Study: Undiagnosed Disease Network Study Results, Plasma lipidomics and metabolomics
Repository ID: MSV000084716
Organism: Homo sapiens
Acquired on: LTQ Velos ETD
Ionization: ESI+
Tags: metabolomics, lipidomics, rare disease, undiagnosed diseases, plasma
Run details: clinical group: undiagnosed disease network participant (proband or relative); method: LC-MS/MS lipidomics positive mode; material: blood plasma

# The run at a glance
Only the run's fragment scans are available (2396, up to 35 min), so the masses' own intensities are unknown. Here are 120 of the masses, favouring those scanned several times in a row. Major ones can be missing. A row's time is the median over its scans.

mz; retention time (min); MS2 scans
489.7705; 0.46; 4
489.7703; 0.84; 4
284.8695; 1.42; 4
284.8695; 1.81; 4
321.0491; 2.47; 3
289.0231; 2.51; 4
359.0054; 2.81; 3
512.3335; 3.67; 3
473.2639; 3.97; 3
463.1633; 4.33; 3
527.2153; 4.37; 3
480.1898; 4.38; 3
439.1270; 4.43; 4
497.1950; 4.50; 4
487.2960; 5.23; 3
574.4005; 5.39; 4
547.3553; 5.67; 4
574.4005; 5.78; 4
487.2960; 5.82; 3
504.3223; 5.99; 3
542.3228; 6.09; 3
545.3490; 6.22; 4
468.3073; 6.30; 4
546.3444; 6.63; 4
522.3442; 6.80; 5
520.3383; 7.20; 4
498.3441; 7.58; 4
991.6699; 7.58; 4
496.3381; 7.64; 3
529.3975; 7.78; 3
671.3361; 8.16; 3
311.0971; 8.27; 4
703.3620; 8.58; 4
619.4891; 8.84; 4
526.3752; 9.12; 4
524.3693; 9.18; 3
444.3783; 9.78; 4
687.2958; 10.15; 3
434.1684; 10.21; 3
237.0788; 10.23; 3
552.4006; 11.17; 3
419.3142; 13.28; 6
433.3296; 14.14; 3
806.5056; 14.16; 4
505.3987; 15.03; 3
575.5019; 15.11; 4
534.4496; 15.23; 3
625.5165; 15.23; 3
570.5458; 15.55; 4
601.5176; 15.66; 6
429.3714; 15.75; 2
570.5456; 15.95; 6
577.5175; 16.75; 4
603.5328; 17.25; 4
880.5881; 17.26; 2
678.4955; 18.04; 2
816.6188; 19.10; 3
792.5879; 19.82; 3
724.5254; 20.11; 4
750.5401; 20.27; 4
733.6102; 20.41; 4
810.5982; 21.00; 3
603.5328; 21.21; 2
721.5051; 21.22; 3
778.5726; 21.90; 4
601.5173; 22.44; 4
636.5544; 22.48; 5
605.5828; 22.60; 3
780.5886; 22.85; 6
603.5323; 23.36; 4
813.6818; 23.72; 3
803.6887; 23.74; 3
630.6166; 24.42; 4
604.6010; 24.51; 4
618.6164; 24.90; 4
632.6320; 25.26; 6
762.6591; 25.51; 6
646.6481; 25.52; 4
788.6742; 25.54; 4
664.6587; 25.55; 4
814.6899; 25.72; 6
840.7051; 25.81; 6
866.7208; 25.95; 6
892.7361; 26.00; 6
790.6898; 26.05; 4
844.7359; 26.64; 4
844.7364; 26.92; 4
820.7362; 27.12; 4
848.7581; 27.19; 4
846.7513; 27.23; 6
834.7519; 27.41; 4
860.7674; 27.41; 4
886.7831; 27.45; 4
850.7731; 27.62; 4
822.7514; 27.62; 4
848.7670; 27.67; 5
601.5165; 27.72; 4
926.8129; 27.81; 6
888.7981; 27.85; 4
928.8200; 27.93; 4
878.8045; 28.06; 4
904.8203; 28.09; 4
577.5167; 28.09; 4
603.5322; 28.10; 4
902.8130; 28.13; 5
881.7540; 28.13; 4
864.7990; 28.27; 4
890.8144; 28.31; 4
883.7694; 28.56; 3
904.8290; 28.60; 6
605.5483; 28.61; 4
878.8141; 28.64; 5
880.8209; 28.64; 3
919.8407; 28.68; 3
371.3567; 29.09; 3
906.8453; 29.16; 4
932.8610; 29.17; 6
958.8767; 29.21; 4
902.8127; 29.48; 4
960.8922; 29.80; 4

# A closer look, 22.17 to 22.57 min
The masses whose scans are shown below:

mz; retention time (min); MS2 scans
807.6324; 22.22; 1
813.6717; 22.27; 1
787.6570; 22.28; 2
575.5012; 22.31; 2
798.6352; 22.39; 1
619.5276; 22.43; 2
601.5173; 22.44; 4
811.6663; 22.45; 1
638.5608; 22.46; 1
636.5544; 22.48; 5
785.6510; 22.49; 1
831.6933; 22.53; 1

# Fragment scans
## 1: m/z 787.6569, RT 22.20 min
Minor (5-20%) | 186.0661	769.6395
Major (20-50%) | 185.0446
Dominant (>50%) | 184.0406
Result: Best ion formula, uncertain: C45H90N2O6P+. The selected precursor is its M+2 isotope peak.

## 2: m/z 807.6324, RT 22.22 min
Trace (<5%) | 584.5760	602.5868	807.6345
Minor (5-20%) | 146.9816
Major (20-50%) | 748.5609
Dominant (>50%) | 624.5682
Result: A weak lead: SM 40:2;O2, C45H89N2O6P, [M+Na]+. Estimated probability 0.51.
Fragment ions: 807.6345: C45H89N2NaO6P+ (precursor) | 748.5609: C42H80NNaO6P+ | 146.9816: C2H5NaO4P+

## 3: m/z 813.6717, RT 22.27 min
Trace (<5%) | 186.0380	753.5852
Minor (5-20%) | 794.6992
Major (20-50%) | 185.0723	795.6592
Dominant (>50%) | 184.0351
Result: Best ion formula, uncertain: C47H92N2O6P+. The selected precursor is its M+2 isotope peak.

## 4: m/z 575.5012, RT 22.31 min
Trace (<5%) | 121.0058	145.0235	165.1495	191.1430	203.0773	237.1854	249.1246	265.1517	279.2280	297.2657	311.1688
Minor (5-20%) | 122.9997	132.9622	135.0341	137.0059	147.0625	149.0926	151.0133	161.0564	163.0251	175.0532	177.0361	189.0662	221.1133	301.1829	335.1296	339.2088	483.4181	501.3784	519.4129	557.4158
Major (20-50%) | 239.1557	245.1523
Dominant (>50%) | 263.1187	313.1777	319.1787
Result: Composition C37H67O4+; not identified further. A better scan would help confirm this. Some main peaks are unassigned, so the spectrum may be mixed.

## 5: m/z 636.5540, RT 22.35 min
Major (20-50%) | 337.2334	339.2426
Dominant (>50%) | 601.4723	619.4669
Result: Best ion formula, uncertain: C39H74NO5+. A better scan would help confirm this. Some main peaks are unassigned, so the spectrum may be mixed.

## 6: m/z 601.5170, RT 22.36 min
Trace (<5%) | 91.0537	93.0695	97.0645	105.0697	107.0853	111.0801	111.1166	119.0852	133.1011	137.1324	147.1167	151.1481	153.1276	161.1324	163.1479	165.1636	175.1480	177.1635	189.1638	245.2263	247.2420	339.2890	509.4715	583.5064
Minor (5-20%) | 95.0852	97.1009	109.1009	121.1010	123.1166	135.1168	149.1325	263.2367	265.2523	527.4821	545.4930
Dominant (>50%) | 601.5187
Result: Best ion formula, uncertain: C39H69O4+. Estimated probability 0.85.
Fragment ions: 601.5187: C39H69O4+ (precursor) | 583.5064: C39H67O3+ | 545.4930: C36H65O3+ | 527.4821: C36H63O2+ | 509.4715: C36H61O+ | 339.2890: C21H39O3+ | 265.2523: C18H33O+ | 263.2367: C18H31O+ | 247.2420: C18H31+ | 245.2263: C18H29+ | 189.1638: C14H21+ | 177.1635: C13H21+ | 175.1480: C13H19+ | 165.1636: C12H21+ | 163.1479: C12H19+ | 161.1324: C12H17+ | 153.1276: C10H17O+ | 151.1481: C11H19+ | 149.1325: C11H17+ | 147.1167: C11H15+ | 137.1324: C10H17+ | 135.1168: C10H15+ | 133.1011: C10H13+ | 123.1166: C9H15+ | 121.1010: C9H13+ | 119.0852: C9H11+ | 111.1166: C8H15+ | 111.0801: C7H11O+ | 109.1009: C8H13+ | 107.0853: C8H11+ | 105.0697: C8H9+ | 97.1009: C7H13+ | 97.0645: C6H9O+ | 95.0852: C7H11+ | 93.0695: C7H9+ | 91.0537: C7H7+

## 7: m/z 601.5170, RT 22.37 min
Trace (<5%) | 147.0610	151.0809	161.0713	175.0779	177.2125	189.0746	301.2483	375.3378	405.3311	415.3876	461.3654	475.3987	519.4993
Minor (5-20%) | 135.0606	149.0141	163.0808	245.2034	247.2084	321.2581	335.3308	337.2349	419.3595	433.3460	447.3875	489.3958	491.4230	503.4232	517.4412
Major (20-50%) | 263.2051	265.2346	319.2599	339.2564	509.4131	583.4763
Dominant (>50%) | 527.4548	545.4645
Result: Best ion formula, uncertain: C39H69O4+. A better scan would help confirm this. Some main peaks are unassigned, so the spectrum may be mixed.

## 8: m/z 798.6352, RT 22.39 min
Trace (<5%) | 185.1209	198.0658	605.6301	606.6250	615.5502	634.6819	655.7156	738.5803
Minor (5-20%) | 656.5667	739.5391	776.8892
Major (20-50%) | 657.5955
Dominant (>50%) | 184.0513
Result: Probably PC O-38:3, C46H88NO7P, as [M+H]+. A better scan would help confirm this. Estimated probability 0.88.
Fragment ions: 738.5803: C43H81NO6P+ | 657.5955: C40H82O4P+

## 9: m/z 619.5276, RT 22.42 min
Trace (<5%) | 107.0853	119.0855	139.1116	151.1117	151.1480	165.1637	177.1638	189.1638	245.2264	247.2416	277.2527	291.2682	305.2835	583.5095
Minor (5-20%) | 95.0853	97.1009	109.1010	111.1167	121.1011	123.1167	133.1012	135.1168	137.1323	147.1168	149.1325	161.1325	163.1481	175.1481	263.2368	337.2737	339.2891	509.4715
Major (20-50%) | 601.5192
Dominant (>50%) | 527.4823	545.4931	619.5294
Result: Best ion formula, uncertain: C39H71O5+.
Fragment ions: 619.5294: C39H71O5+ (precursor) | 601.5192: C39H69O4+ | 583.5095: C39H67O3+ | 545.4931: C36H65O3+ | 527.4823: C36H63O2+ | 509.4715: C36H61O+ | 339.2891: C21H39O3+ | 337.2737: C21H37O3+ | 305.2835: C21H37O+ | 291.2682: C20H35O+ | 277.2527: C19H33O+ | 263.2368: C18H31O+ | 247.2416: C18H31+ | 245.2264: C18H29+ | 189.1638: C14H21+ | 177.1638: C13H21+ | 175.1481: C13H19+ | 165.1637: C12H21+ | 163.1481: C12H19+ | 161.1325: C12H17+ | 151.1480: C11H19+ | 151.1117: C10H15O+ | 149.1325: C11H17+ | 147.1168: C11H15+ | 139.1116: C9H15O+ | 137.1323: C10H17+ | 135.1168: C10H15+ | 133.1012: C10H13+ | 123.1167: C9H15+ | 121.1011: C9H13+ | 119.0855: C9H11+ | 111.1167: C8H15+ | 109.1010: C8H13+ | 107.0853: C8H11+ | 97.1009: C7H13+ | 95.0853: C7H11+

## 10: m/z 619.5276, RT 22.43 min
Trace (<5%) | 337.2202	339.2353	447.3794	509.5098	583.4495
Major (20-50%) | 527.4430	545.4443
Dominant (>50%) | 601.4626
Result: Best ion formula, uncertain: C39H71O5+. A better scan would help confirm this. Some main peaks are unassigned, so the spectrum may be mixed.

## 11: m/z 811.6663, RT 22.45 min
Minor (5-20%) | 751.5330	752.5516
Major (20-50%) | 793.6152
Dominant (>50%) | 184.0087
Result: Best ion formula, uncertain: C47H92N2O6P+. A better scan would help confirm this.

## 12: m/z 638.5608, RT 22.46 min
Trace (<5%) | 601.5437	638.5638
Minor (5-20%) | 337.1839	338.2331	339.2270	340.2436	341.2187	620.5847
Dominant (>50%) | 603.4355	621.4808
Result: Likely inorganic or metal-containing ion. A better scan would help confirm this. Estimated probability 0.78.

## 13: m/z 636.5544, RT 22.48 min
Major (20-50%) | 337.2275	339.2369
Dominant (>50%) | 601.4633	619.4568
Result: Composition C39H74NO5+; not identified further. A better scan would help confirm this. Some main peaks are unassigned, so the spectrum may be mixed.

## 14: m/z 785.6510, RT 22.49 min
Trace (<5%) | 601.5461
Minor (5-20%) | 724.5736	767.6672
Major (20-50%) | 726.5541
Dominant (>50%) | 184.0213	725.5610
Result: Best ion formula, uncertain: C45H90N2O6P+. A better scan would help confirm this. Some main peaks are unassigned, so the spectrum may be mixed.

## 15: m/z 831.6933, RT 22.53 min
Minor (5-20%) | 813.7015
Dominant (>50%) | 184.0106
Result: Best ion formula, uncertain: C47H96N2O7P+. A better scan would help confirm this.

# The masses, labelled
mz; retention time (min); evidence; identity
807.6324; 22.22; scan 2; tentatively SM 40:2;O2, C45H89N2O6P [M+Na]+
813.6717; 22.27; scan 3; perhaps an isotope peak of C47H92N2O6P+
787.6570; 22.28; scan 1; perhaps an isotope peak of C45H90N2O6P+
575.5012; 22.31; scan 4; probably C37H67O4+ (the spectrum may be mixed)
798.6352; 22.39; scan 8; likely PC O-38:3, C46H88NO7P [M+H]+
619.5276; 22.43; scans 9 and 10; tentatively C39H71O5+
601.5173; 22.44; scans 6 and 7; tentatively C39H69O4+
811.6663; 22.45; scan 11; tentatively C47H92N2O6P+
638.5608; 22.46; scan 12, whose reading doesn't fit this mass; unlabelled
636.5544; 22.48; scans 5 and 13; tentatively C39H74NO5+ (the spectrum may be mixed)
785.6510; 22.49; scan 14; tentatively C45H90N2O6P+ (the spectrum may be mixed)
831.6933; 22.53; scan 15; tentatively C47H96N2O7P+